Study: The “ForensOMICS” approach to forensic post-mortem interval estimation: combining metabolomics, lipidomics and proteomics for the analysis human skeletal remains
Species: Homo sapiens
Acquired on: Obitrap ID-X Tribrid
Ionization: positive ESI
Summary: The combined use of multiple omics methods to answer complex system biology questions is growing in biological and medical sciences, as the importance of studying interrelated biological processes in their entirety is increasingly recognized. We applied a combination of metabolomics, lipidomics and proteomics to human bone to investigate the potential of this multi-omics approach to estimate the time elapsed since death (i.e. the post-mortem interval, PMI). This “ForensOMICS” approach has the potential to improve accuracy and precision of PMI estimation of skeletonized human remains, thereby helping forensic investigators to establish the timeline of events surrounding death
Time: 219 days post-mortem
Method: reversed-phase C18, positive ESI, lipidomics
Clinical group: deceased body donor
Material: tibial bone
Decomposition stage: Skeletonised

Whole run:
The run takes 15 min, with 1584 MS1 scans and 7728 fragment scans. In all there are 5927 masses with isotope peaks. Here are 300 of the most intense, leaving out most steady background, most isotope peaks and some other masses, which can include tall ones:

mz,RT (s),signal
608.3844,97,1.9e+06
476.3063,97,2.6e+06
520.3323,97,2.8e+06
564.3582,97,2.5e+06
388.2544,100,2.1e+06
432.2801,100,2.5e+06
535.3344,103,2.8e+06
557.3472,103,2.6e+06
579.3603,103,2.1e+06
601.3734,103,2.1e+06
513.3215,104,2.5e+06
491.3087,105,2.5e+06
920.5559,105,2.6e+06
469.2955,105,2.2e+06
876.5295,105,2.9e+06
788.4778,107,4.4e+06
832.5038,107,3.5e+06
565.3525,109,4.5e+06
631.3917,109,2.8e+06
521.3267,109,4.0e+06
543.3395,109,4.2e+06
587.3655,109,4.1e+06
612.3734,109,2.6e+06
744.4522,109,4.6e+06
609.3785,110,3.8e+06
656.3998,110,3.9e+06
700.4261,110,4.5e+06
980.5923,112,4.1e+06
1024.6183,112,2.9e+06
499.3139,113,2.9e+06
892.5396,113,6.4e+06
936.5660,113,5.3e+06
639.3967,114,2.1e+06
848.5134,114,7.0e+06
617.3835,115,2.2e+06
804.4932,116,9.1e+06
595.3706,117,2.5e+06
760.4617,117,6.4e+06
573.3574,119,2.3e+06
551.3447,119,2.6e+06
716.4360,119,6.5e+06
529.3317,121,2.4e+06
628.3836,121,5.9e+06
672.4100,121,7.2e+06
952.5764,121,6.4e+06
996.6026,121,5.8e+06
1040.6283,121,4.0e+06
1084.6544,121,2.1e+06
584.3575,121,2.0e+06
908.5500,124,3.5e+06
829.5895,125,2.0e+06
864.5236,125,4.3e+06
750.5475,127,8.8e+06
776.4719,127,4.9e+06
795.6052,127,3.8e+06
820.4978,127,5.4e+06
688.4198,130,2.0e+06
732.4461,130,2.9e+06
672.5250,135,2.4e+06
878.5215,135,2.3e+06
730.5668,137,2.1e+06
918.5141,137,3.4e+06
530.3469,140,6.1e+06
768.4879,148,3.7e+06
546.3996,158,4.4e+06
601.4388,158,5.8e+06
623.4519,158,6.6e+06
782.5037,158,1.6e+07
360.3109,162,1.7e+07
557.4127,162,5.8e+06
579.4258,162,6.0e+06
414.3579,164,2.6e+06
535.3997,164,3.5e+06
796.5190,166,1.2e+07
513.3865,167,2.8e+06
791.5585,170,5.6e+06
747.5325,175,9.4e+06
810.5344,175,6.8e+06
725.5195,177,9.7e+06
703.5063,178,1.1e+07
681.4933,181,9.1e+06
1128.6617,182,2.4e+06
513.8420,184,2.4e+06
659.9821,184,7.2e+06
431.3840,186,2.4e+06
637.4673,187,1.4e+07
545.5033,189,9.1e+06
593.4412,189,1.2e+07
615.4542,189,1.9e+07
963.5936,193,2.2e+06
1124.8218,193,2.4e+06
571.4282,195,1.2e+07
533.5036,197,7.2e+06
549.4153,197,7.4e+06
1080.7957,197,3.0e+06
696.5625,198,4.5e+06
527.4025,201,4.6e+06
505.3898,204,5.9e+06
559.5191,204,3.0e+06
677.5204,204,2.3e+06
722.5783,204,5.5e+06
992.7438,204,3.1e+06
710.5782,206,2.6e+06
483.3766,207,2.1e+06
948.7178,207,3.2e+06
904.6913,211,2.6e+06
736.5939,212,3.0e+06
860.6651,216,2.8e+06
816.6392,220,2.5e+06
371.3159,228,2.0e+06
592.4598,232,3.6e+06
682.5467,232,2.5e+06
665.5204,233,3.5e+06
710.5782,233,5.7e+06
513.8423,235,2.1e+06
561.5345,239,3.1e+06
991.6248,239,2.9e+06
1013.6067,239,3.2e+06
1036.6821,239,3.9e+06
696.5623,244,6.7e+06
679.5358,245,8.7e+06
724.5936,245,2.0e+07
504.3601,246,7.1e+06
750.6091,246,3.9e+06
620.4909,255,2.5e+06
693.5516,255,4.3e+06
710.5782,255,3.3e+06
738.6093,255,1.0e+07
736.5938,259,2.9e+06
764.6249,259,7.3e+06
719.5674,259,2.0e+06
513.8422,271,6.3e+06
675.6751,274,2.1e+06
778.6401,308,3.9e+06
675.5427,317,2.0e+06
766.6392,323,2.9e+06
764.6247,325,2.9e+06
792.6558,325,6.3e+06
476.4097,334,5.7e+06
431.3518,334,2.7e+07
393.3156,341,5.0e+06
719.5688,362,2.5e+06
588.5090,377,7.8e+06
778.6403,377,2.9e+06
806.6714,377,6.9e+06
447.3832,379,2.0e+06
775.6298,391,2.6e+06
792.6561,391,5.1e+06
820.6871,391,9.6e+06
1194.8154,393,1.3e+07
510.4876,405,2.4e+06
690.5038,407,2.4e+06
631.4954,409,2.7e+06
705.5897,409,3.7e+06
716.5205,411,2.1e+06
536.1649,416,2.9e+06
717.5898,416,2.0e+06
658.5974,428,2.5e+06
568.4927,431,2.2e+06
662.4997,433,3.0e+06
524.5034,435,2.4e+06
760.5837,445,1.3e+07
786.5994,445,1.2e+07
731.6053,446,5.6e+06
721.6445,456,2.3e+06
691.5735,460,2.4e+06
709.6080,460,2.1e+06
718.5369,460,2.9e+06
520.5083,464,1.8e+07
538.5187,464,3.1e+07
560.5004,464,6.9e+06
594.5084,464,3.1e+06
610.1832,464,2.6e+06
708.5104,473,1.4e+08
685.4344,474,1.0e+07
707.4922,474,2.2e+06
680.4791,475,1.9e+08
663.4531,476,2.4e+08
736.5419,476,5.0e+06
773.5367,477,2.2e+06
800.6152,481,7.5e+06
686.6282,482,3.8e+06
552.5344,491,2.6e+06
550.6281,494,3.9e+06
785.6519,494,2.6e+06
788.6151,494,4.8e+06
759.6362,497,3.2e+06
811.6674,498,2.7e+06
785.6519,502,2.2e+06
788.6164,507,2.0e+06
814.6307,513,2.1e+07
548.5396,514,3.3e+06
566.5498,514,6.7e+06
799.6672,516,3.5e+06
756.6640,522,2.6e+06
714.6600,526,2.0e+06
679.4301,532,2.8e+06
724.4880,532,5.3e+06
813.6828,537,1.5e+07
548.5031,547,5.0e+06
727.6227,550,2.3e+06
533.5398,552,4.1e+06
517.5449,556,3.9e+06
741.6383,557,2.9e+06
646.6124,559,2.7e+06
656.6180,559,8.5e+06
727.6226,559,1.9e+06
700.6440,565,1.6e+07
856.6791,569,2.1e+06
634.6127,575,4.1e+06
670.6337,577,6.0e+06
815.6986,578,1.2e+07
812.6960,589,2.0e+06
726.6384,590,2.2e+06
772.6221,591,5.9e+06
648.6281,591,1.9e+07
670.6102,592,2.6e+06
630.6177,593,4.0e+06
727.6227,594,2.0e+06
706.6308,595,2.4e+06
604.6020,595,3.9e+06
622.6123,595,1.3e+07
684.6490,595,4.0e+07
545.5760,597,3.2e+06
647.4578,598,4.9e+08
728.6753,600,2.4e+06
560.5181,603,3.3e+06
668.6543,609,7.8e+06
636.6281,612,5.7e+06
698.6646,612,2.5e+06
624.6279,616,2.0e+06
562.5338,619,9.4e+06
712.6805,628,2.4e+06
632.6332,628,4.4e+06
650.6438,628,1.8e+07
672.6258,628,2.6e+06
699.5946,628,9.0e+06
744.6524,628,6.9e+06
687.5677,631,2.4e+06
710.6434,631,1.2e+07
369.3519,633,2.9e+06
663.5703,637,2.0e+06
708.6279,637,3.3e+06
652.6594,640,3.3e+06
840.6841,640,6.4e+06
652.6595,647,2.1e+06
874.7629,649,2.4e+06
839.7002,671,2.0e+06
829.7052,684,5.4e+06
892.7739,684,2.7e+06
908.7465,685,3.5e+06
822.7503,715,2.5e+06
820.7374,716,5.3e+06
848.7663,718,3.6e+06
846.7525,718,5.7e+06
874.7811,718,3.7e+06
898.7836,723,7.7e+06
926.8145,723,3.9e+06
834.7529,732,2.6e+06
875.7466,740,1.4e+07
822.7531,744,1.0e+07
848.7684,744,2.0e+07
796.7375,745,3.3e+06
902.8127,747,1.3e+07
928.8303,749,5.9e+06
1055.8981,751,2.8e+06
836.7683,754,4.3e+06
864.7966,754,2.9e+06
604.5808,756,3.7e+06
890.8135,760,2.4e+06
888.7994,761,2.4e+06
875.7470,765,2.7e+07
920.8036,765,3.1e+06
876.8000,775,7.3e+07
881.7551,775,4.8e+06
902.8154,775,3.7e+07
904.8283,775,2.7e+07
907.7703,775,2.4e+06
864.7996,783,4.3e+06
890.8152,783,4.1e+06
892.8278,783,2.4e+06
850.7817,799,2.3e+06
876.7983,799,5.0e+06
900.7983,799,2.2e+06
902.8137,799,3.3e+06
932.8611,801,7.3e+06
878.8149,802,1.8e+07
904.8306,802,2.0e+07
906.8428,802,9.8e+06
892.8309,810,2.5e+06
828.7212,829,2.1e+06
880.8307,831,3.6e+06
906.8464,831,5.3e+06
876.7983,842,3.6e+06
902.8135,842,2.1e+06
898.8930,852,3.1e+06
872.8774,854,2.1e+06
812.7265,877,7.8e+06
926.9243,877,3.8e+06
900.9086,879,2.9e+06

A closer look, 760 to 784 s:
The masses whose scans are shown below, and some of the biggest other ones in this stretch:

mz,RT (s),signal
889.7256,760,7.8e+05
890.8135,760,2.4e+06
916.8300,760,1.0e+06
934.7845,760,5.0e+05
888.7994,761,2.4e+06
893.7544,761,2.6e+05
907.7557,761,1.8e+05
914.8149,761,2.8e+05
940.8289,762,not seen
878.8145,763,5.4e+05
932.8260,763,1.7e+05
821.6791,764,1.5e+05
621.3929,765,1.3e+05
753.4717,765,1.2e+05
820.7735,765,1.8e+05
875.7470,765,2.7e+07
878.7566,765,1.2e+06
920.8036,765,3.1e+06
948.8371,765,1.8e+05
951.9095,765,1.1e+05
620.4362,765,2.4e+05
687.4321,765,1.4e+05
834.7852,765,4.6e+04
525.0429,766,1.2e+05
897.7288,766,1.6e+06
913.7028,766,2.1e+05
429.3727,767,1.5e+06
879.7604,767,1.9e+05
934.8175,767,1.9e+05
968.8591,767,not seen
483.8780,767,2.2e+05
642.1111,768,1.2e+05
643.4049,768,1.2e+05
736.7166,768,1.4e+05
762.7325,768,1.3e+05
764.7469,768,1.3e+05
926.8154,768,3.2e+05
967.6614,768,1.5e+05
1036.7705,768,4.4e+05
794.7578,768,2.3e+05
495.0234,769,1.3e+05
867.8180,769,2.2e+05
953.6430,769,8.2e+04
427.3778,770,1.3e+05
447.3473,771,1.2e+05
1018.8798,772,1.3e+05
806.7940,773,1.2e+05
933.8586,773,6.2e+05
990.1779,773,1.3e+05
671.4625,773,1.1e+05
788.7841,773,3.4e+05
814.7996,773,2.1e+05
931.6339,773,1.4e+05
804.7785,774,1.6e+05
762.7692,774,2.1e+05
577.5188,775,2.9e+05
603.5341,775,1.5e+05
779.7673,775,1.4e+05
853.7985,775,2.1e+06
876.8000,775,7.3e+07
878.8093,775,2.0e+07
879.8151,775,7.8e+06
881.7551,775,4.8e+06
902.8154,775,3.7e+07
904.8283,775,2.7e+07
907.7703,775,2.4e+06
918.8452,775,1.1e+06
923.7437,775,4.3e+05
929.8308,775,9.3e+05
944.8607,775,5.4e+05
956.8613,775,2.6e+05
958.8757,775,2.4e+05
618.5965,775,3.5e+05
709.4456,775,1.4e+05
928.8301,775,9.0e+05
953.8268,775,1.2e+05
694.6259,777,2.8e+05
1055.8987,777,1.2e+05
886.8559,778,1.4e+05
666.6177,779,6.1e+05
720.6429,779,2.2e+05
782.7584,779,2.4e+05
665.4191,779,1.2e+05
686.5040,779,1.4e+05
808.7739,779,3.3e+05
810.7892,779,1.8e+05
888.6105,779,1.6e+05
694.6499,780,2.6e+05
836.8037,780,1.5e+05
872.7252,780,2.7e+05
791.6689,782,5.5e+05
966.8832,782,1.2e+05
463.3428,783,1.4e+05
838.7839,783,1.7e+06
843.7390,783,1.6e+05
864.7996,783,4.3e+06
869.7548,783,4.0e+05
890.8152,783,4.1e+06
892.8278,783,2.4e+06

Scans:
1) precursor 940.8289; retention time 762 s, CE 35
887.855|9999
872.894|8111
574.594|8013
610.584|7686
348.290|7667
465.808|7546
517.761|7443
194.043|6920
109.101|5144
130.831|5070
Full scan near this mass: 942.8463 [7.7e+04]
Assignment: Tentative composition C60H110NO6+.

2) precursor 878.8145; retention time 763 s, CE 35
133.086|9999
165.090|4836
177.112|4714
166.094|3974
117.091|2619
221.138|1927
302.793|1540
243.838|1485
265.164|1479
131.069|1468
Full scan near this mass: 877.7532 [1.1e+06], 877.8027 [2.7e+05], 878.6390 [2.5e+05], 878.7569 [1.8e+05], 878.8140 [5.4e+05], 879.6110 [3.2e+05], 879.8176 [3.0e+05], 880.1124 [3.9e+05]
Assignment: Tentative composition C55H108NO6+.
Peak formulas, by exact mass: 117.091 = C6H13O2+; 131.069 = C6H11O3+; 165.090 = C10H13O2+; 265.164 = C12H25O6+

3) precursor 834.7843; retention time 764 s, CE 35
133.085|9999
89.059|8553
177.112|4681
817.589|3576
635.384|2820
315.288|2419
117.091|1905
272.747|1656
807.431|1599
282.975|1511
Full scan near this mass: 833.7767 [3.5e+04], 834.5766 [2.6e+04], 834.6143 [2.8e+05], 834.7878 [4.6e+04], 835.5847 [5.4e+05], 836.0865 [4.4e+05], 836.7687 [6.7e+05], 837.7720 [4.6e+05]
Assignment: Tentative composition C53H102NO5+. What was isolated is the M+2 isotope of that ion. The spectrum may be mixed.

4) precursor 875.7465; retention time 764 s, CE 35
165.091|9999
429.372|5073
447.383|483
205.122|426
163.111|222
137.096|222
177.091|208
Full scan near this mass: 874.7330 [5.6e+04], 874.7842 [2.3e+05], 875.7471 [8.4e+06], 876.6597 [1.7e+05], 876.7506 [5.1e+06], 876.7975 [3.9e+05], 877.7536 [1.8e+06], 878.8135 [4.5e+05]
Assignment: Tentative composition C56H100NaO5+. This ion alone may not settle the call.
Peak formulas, by exact mass: 165.091 = C10H13O2+; 205.122 = C13H17O2+; 429.372 = C29H49O2+; 447.383 = C29H51O3+

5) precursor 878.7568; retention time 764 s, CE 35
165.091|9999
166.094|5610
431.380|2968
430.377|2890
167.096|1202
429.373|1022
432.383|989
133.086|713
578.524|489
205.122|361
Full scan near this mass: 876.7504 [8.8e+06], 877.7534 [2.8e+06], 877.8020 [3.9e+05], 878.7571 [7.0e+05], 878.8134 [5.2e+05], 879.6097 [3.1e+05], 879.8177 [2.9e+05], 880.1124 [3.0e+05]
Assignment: Tentative composition C55H101NNaO5+. This ion alone may not settle the call. The spectrum may be mixed.
Peak formulas, by exact mass: 165.091 = C10H13O2+; 429.373 = C29H49O2+; 578.524 = C38H69NNaO+

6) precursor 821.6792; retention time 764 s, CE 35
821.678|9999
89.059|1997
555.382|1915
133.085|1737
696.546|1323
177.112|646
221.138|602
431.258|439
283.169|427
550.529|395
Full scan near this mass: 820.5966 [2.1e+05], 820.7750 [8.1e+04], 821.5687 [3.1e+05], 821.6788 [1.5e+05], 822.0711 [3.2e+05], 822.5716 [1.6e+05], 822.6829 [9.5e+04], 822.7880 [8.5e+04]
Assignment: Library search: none. No confident formula. Small ions: 89.059 C4H9O2+. Often a marker: 89.059 (polyethylene glycol unit); isomers are possible. The spectrum may be mixed.

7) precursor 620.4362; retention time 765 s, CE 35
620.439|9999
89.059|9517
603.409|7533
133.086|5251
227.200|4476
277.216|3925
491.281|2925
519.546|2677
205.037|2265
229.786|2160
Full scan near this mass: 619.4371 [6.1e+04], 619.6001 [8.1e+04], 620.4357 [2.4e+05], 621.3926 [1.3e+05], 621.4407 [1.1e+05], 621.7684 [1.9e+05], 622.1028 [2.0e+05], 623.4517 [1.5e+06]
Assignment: Likely formula C32H58O10 ([M+NH4]+, ion C32H62NO10+).
Possible structures for C32H58O10 [M+NH4]+ (probability): 29% Igepal CA, CC(C)(C)CC(C)(C)c1ccc(OCCOCCOCCOCCOCCOCCOCCOCCOCCO)cc1; 17% CCCCCCCCc1ccc(OCCOCCOCCOCCOCCOCCOCCOCCOCCO)cc1; 3% CCCCCCCCc1ccccc1OCCOCCOCCOCCOCCOCCOCCOCCOCCO; 51% not listed
Peak formulas, by exact mass: 89.059 = C4H9O2+; 227.200 = C14H27O2+; 277.216 = C18H29O2+; 603.409 = C32H59O10+ (loss of NH3); 620.439 = C32H62NO10+ (precursor)

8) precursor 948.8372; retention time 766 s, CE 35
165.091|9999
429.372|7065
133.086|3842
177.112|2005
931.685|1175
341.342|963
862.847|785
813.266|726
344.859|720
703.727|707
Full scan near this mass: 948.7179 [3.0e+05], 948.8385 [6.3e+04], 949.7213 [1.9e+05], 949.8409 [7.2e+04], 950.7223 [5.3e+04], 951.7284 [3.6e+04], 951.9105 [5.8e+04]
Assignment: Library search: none. No confident formula. The spectrum may be mixed.

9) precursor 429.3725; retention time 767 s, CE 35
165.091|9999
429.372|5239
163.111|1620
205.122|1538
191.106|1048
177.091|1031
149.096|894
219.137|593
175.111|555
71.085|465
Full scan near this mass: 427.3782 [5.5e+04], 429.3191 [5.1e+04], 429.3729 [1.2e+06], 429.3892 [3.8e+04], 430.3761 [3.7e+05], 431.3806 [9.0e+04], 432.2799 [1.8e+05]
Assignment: Composition C29H49O2+; not identified further.
Peak formulas, by exact mass: 71.085 = C5H11+; 149.096 = C10H13O+; 163.111 = C11H15O+; 165.091 = C10H13O2+; 175.111 = C12H15O+; 177.091 = C11H13O2+; 191.106 = C12H15O2+; 205.122 = C13H17O2+; 219.137 = C14H19O2+; 429.372 = C29H49O2+ (precursor)

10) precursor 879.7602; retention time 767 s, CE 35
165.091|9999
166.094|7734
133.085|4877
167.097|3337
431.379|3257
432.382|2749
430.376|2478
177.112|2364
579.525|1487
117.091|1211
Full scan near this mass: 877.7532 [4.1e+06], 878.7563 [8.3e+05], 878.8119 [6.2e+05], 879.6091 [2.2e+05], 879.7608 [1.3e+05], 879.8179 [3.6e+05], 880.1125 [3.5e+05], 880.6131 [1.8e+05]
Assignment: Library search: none. No confident formula. Small ions: 117.091 C6H13O2+. The spectrum may be mixed.

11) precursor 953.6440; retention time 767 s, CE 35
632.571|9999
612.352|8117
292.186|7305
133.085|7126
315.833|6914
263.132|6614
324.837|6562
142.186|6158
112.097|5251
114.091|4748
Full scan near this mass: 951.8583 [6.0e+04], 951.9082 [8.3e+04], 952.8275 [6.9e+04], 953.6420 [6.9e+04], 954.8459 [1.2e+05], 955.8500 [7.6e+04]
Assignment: Tentative composition C53H94O12P+. This scan alone may not settle the call.

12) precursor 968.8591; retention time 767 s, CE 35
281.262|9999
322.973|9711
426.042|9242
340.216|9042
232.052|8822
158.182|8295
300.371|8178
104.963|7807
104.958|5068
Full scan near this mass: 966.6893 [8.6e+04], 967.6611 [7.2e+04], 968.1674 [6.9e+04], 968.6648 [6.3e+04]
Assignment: Tentative composition C62H114NO6+. This scan alone may not settle the call. Some main peaks are unassigned, so the spectrum may be mixed.

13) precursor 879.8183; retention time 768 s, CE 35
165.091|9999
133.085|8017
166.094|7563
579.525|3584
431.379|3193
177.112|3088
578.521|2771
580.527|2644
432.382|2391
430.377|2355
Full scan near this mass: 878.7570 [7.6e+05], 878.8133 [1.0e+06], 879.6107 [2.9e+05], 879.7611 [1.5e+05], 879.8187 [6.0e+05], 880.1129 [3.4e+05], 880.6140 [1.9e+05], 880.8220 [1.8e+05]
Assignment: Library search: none. No confident formula. The spectrum may be mixed.

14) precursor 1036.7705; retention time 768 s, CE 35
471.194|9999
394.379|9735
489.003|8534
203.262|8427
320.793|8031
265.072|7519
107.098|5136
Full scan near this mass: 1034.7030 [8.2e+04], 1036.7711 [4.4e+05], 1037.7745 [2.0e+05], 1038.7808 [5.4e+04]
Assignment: Tentative composition C52H110NO18+. This scan alone may not settle the call.

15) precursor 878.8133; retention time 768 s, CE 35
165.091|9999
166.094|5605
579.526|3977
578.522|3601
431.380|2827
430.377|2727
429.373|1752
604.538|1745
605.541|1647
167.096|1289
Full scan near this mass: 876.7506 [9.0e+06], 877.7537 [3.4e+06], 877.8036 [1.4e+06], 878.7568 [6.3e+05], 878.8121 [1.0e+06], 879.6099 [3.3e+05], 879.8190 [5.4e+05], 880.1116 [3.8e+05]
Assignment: Tentative composition C55H108NO6+. This scan alone may not settle the call.

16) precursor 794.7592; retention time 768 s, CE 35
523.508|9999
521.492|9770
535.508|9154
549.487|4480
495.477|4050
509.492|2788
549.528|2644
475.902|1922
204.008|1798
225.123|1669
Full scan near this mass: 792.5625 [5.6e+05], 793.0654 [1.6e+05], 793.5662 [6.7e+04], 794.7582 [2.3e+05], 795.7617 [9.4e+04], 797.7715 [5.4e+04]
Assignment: Likely formula C50H96O5 ([M+NH4]+, ion C50H100NO5+). Likely class: Glycerolipids.
Peak formulas, by exact mass: 495.477 = C32H63O3+; 509.492 = C33H65O3+; 521.492 = C34H65O3+; 523.508 = C34H67O3+; 535.508 = C35H67O3+

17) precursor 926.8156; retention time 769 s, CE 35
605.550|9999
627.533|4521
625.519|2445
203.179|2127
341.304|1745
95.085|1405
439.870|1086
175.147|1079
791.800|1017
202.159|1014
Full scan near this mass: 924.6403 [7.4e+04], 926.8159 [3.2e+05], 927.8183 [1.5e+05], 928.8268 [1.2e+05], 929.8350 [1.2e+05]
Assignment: Likely formula C59H104O6 ([M+NH4]+, ion C59H108NO6+).
Peak formulas, by exact mass: 95.085 = C7H11+; 175.147 = C13H19+; 202.159 = C14H20N+; 203.179 = C15H23+; 341.304 = C21H41O3+; 605.550 = C39H73O4+; 625.519 = C41H69O4+; 627.533 = C41H71O4+; 791.800 = C56H103O+

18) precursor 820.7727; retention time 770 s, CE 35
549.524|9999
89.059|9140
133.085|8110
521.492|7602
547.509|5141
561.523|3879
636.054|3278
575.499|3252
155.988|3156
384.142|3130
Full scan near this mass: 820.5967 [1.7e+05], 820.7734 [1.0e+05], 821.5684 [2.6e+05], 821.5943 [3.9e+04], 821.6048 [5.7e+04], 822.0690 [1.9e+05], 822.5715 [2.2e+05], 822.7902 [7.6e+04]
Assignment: Tentative composition C52H102NO5+. The spectrum may be mixed.
Peak formulas, by exact mass: 521.492 = C34H65O3+; 547.509 = C36H67O3+; 549.524 = C36H69O3+; 561.523 = C37H69O3+

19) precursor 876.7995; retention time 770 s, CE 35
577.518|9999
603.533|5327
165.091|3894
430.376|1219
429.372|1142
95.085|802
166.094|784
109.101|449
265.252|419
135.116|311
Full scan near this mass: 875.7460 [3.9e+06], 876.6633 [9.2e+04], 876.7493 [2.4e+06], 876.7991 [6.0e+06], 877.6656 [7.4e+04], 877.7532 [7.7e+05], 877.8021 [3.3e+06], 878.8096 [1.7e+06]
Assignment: triacylglycerol; TG 52:2; C55H102O6; [M+NH4]+.
Peak formulas, by exact mass: 95.085 = C7H11+; 109.101 = C8H13+; 165.091 = C10H13O2+; 265.252 = C18H33O+; 429.372 = C29H49O2+; 577.518 = C37H69O4+; 603.533 = C39H71O4+

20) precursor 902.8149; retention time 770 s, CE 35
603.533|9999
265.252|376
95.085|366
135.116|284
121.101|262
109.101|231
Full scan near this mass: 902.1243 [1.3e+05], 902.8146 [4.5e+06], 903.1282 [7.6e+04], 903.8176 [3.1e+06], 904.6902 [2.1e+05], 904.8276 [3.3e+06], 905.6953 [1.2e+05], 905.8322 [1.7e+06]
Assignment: triacylglycerol; TG 54:3; C57H104O6; [M+NH4]+.
Peak formulas, by exact mass: 603.533 = C39H71O4+

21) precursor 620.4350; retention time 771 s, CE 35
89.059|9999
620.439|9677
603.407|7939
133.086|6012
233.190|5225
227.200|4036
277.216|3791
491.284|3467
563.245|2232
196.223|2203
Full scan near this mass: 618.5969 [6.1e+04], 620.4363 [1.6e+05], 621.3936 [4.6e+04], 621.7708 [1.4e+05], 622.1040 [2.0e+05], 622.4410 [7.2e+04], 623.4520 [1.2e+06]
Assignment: Likely formula C32H58O10 ([M+NH4]+, ion C32H62NO10+).
Possible structures for C32H58O10 [M+NH4]+ (probability): 29% Igepal CA, CC(C)(C)CC(C)(C)c1ccc(OCCOCCOCCOCCOCCOCCOCCOCCOCCO)cc1; 17% CCCCCCCCc1ccc(OCCOCCOCCOCCOCCOCCOCCOCCOCCO)cc1; 3% CCCCCCCCc1ccccc1OCCOCCOCCOCCOCCOCCOCCOCCOCCO; 51% not listed
Peak formulas, by exact mass: 89.059 = C4H9O2+; 227.200 = C14H27O2+; 233.190 = C16H25O+; 277.216 = C18H29O2+; 491.284 = C24H43O10+; 603.407 = C32H59O10+ (loss of NH3); 620.439 = C32H62NO10+ (precursor)

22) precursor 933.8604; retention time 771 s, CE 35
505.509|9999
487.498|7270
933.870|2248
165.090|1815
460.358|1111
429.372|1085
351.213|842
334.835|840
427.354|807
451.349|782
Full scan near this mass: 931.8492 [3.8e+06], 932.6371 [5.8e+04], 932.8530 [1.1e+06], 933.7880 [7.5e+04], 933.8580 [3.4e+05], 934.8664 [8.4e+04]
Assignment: Tentative composition C58H113N2O6+. This ion alone may not settle the call.
Peak formulas, by exact mass: 165.090 = C10H13O2+; 427.354 = C29H47O2+; 429.372 = C29H49O2+; 487.498 = C33H63N2+; 505.509 = C33H65N2O+

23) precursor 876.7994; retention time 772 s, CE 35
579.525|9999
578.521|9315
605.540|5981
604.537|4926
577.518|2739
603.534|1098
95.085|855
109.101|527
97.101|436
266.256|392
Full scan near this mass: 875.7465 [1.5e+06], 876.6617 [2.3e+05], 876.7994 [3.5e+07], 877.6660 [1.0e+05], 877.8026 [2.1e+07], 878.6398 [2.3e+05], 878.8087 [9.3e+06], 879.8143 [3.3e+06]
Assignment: triacylglycerol; TG 52:2; C55H102O6; [M+NH4]+.
Peak formulas, by exact mass: 95.085 = C7H11+; 97.101 = C7H13+; 109.101 = C8H13+; 577.518 = C37H69O4+; 603.534 = C39H71O4+

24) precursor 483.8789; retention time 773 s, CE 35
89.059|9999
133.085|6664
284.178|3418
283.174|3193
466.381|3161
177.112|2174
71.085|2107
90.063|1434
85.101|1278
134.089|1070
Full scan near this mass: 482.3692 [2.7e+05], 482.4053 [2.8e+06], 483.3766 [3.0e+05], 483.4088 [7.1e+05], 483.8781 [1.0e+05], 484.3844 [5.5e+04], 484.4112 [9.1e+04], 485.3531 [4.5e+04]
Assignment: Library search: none. No confident formula. Small ions: 89.059 C4H9O2+, 85.101 C6H13+, 71.085 C5H11+. Often a marker: 89.059 (polyethylene glycol unit); isomers are possible. The spectrum may be mixed.

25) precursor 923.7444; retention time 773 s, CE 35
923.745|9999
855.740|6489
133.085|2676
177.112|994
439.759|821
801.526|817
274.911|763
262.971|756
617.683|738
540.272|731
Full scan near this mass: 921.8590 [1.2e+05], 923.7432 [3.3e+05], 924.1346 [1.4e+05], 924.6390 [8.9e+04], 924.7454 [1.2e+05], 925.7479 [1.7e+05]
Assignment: Comes out with scan 20, and the two masses fit one molecule, C57H104O6, as [M+NH4]+ there and [M+K]+ here. So this ion is probably C57H104KO6+.
Peak formulas, by exact mass: 855.740 = C55H99O6+ (loss of C2H5K); 923.745 = C57H104KO6+ (precursor)

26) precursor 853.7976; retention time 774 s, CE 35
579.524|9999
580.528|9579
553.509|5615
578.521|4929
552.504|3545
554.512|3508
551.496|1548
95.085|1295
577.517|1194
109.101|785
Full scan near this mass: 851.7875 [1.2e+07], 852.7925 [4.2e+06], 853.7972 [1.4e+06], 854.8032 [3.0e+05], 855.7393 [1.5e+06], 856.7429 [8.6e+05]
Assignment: Composition C52H105N2O6+; not identified further. This ion alone may not settle the call.

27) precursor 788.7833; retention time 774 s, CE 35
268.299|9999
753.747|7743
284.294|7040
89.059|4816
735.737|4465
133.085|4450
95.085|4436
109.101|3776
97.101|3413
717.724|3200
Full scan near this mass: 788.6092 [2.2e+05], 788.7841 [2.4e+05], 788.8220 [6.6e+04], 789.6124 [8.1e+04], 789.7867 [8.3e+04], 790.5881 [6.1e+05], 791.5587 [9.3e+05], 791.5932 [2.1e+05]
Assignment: Tentative composition C52H102NO3+. The spectrum may be mixed.
Peak formulas, by exact mass: 95.085 = C7H11+; 97.101 = C7H13+; 109.101 = C8H13+; 268.299 = C18H38N+; 284.294 = C18H38NO+; 717.724 = C52H93+; 735.737 = C52H95O+ (loss of 2 H2O + NH3); 753.747 = C52H97O2+ (loss of H2O + NH3)

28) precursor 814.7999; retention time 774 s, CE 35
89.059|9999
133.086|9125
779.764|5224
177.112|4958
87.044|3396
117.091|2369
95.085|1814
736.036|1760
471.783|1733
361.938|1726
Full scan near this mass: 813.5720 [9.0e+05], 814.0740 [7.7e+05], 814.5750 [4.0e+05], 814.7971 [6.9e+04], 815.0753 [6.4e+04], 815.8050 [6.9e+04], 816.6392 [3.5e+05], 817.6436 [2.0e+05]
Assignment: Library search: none. No confident formula. Neutral losses: H2O + NH3 to 779.764. Small ions: 117.091 C6H13O2+, 95.085 C7H11+, 89.059 C4H9O2+, 87.044 C4H7O2+. Often a marker: 89.059 (polyethylene glycol unit); isomers are possible. The spectrum may be mixed.

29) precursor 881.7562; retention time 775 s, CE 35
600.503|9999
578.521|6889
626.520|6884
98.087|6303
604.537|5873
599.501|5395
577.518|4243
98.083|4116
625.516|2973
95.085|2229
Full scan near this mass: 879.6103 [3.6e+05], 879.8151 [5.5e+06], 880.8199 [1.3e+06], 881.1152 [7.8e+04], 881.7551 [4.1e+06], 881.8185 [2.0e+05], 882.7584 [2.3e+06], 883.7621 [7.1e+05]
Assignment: Appears at about the same time as scan 19, and together they fit one molecule, C55H102O6, as [M+NH4]+ there and [M+Na]+ here. That would make the ion C55H102NaO6+.
Peak formulas, by exact mass: 95.085 = C7H11+; 577.518 = C37H69O4+; 625.516 = C39H70NaO4+

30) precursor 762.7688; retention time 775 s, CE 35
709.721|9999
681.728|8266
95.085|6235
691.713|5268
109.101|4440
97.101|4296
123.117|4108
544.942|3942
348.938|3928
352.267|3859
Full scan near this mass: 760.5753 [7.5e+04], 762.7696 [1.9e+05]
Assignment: A weak lead: Cer 50:0;O3, C50H101NO4, [M+H-H2O]+.

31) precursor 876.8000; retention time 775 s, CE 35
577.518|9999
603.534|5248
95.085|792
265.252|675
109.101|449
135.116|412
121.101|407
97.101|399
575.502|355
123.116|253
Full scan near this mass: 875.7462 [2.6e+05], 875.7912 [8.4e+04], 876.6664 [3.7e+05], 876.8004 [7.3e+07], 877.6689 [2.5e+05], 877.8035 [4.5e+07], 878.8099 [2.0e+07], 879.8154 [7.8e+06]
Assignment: triacylglycerol; TG 52:2; C55H102O6; [M+NH4]+.
Peak formulas, by exact mass: 95.085 = C7H11+; 109.101 = C8H13+; 121.101 = C9H13+; 135.116 = C10H15+; 265.252 = C18H33O+; 577.518 = C37H69O4+; 603.534 = C39H71O4+

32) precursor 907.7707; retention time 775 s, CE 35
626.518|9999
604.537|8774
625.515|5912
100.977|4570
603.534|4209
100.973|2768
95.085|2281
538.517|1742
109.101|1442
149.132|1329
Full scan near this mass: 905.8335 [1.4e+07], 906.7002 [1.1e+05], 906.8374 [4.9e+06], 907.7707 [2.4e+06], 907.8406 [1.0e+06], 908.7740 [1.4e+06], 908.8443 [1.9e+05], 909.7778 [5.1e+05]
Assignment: Elutes with scan 20, and the two masses fit one molecule, C57H104O6, as [M+NH4]+ there and [M+Na]+ here. So this ion is probably C57H104NaO6+.
Peak formulas, by exact mass: 95.085 = C7H11+; 109.101 = C8H13+; 149.132 = C11H17+; 603.534 = C39H71O4+

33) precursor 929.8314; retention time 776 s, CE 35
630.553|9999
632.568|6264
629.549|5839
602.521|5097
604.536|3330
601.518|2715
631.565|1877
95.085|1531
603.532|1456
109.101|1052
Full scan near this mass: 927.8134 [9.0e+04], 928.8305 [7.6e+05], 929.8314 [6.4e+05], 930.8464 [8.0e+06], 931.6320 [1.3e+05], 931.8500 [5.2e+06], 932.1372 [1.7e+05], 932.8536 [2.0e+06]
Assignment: Composition C59H110NO6+; not identified further. What was isolated is the M+1 isotope of that ion.

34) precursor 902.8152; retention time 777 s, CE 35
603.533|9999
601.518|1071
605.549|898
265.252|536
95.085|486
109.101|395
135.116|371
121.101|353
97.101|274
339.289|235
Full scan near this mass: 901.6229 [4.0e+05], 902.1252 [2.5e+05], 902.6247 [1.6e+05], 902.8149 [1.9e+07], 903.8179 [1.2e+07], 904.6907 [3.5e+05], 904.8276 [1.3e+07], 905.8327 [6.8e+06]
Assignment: triacylglycerol; TG 54:3; C57H104O6; [M+NH4]+. Sum composition; the individual chains are not resolved.
Peak formulas, by exact mass: 95.085 = C7H11+; 265.252 = C18H33O+; 601.518 = C39H69O4+; 603.533 = C39H71O4+; 605.549 = C39H73O4+

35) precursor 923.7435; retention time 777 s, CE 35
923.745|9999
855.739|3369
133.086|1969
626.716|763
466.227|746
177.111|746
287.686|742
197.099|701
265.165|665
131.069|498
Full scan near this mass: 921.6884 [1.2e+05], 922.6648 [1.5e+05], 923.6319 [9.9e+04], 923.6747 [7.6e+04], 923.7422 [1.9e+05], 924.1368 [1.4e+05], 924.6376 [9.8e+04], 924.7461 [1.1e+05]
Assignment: Elutes with scan 20, and the two masses fit one molecule, C57H104O6, as [M+NH4]+ there and [M+K]+ here. The ion is then C57H104KO6+.
Peak formulas, by exact mass: 131.069 = C6H11O3+; 265.165 = C12H25O6+; 855.739 = C55H99O6+ (loss of C2H5K); 923.745 = C57H104KO6+ (precursor)

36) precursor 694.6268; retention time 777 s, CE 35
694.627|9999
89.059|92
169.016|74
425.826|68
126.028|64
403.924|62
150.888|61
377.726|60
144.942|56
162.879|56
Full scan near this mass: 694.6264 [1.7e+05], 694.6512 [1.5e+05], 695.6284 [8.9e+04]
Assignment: Likely inorganic or metal-containing ion.

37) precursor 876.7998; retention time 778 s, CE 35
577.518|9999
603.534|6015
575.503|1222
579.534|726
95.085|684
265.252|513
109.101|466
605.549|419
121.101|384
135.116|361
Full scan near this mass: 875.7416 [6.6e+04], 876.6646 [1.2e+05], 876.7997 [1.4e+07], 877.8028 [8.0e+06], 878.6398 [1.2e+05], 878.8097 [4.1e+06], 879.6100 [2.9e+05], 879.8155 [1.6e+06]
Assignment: [M+NH4]+ of TG 52:2, C55H102O6 (rule-based lipid annotation). Sum composition; the individual chains are not resolved.
Peak formulas, by exact mass: 95.085 = C7H11+; 109.101 = C8H13+; 265.252 = C18H33O+; 575.503 = C37H67O4+; 577.518 = C37H69O4+; 579.534 = C37H71O4+; 603.534 = C39H71O4+; 605.549 = C39H73O4+

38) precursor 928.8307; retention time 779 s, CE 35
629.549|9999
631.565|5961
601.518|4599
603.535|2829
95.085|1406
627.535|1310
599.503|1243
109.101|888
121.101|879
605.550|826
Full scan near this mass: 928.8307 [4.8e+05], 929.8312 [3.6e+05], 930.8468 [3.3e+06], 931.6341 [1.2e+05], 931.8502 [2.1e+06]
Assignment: triacylglycerol; TG 56:4; C59H106O6; [M+NH4]+. Only the total of carbons and double bonds is known.
Peak formulas, by exact mass: 95.085 = C7H11+; 109.101 = C8H13+; 121.101 = C9H13+; 599.503 = C39H67O4+; 601.518 = C39H69O4+; 603.535 = C39H71O4+; 605.550 = C39H73O4+; 627.535 = C41H71O4+; 629.549 = C41H73O4+; 631.565 = C41H75O4+

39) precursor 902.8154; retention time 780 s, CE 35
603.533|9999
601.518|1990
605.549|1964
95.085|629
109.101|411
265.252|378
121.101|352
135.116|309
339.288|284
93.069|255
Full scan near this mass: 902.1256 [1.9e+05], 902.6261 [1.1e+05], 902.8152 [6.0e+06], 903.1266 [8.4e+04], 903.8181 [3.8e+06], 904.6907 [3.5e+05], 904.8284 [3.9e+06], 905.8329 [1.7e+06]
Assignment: Lipid: TG 54:3 (C57H104O6, [M+NH4]+).
Peak formulas, by exact mass: 95.085 = C7H11+; 109.101 = C8H13+; 601.518 = C39H69O4+; 603.533 = C39H71O4+; 605.549 = C39H73O4+

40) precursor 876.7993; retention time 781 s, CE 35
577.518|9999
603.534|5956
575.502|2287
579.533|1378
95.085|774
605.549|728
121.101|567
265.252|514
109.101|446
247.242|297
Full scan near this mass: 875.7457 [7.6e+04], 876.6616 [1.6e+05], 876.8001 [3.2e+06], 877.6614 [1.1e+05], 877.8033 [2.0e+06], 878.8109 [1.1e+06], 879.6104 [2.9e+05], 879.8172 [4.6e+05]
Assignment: triacylglycerol; TG 52:2; C55H102O6; [M+NH4]+.
Peak formulas, by exact mass: 95.085 = C7H11+; 109.101 = C8H13+; 121.101 = C9H13+; 265.252 = C18H33O+; 575.502 = C37H67O4+; 577.518 = C37H69O4+; 579.533 = C37H71O4+; 603.534 = C39H71O4+; 605.549 = C39H73O4+

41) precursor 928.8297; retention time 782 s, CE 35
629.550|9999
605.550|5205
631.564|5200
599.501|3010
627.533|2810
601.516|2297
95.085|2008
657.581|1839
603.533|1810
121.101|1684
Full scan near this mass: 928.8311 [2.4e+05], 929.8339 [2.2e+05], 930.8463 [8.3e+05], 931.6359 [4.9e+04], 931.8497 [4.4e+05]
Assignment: Likely formula C59H106O6 ([M+NH4]+, ion C59H110NO6+).
Peak formulas, by exact mass: 95.085 = C7H11+; 121.101 = C9H13+; 599.501 = C39H67O4+; 601.516 = C39H69O4+; 603.533 = C39H71O4+; 605.550 = C39H73O4+; 627.533 = C41H71O4+; 629.550 = C41H73O4+; 631.564 = C41H75O4+; 657.581 = C43H77O4+

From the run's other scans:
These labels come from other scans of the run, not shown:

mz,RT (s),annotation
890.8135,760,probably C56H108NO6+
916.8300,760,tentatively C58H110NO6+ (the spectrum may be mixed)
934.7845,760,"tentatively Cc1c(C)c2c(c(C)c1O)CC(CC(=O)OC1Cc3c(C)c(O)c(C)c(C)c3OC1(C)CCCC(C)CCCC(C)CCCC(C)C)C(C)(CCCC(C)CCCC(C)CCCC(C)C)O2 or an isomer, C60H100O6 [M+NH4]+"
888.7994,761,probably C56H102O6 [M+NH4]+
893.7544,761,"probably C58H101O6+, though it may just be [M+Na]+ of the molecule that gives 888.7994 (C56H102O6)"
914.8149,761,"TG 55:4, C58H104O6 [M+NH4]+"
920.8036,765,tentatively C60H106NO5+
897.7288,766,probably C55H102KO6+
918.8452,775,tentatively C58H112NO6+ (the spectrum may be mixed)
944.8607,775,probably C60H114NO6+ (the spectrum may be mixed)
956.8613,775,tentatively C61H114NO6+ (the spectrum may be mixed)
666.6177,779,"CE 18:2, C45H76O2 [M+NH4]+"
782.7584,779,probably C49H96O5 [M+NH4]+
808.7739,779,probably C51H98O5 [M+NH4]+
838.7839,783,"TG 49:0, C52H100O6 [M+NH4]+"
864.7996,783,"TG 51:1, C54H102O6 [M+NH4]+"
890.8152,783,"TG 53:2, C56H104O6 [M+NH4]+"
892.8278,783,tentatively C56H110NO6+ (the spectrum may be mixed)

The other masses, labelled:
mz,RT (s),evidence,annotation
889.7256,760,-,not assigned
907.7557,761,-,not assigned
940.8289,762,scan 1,"tentatively C60H110NO6+ (not in the survey scan, so doubtful)"
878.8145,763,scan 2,tentatively C55H108NO6+
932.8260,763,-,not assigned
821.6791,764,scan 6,not assigned
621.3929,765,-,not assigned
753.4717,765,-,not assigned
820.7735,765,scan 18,tentatively C52H102NO5+ (the spectrum may be mixed)
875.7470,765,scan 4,tentatively C56H100NaO5+
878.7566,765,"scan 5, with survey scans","probably an isotope peak of 875.7470, and not the ion that its scan alone suggests"
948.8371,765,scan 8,not assigned
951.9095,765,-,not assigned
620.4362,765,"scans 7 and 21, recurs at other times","probably C32H58O10 [M+NH4]+ (perhaps background, or a peak's tail)"
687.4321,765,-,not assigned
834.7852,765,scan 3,perhaps an isotope peak of C53H102NO5+
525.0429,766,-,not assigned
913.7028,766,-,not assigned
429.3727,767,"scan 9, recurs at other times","C29H49O2+ (perhaps background, or a peak's tail)"
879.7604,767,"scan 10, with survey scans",probably an isotope peak of 875.7470
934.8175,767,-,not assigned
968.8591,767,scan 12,"tentatively C62H114NO6+ (the spectrum may be mixed) (not in the survey scan, so doubtful)"
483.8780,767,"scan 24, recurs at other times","not assigned (perhaps background, or a peak's tail)"
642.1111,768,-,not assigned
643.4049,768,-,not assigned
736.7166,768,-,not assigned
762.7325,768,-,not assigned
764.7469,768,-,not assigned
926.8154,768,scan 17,probably C59H104O6 [M+NH4]+
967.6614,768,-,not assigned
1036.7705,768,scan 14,tentatively C52H110NO18+
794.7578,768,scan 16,probably C50H96O5 [M+NH4]+
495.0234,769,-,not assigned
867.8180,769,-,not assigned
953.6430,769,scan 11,tentatively C53H94O12P+
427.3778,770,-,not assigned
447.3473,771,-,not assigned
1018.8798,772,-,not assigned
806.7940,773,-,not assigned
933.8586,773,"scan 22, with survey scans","probably an isotope peak of 930.8462, and not the ion that its scan alone suggests"
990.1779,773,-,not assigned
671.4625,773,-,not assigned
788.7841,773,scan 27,tentatively C52H102NO3+ (the spectrum may be mixed)
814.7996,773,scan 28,not assigned
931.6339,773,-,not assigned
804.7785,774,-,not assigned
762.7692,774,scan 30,"tentatively Cer 50:0;O3, C50H101NO4 [M+H-H2O]+"
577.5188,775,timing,probably an in-source fragment of the molecule that gives 876.8000 (TG 52:2)
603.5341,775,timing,probably an in-source fragment of the molecule that gives 876.8000 (TG 52:2)
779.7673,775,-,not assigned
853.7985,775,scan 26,probably C52H105N2O6+
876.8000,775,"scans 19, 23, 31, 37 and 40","TG 52:2, C55H102O6 [M+NH4]+"
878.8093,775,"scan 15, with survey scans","probably an isotope peak of 876.8000, and not the ion that its scan alone suggests"
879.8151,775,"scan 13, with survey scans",probably an isotope peak of 876.8000
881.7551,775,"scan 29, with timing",probably [M+Na]+ of the molecule that gives 876.8000 (TG 52:2)
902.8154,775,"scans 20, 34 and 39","TG 54:3, C57H104O6 [M+NH4]+"
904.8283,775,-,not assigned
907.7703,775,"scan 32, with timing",probably [M+Na]+ of the molecule that gives 902.8154 (TG 54:3)
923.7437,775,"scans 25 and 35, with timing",probably [M+K]+ of the molecule that gives 902.8154 (TG 54:3)
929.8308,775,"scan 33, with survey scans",probably an isotope peak of 928.8301
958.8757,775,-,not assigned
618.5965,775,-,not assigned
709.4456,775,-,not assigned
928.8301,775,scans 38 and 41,"TG 56:4, C59H106O6 [M+NH4]+"
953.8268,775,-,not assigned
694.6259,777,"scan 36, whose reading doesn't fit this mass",not assigned
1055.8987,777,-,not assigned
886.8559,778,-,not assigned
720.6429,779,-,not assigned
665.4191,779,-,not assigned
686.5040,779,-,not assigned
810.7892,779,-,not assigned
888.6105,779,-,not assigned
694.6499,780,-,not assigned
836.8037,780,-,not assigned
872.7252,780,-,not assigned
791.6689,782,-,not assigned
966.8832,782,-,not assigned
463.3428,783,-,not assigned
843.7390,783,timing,probably [M+Na]+ of the molecule that gives 838.7839 (TG 49:0)
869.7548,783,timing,probably [M+Na]+ of the molecule that gives 864.7996 (TG 51:1)

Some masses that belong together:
- At 775 s, 4 masses probably come from one molecule, TG 52:2 (C55H102O6): 876.8000 [M+NH4]+, 881.7551 [M+Na]+, 577.5188 fragment and 603.5341 fragment.
- At 775 s, 3 masses probably come from one molecule, TG 54:3 (C57H104O6): 902.8154 [M+NH4]+, 907.7703 [M+Na]+ and 923.7437 [M+K]+.
- At 783 s, 2 masses probably come from one molecule, TG 51:1 (C54H102O6): 864.7996 [M+NH4]+ and 869.7548 [M+Na]+.
- At 783 s, 2 masses probably come from one molecule, TG 49:0 (C52H100O6): 838.7839 [M+NH4]+ and 843.7390 [M+Na]+.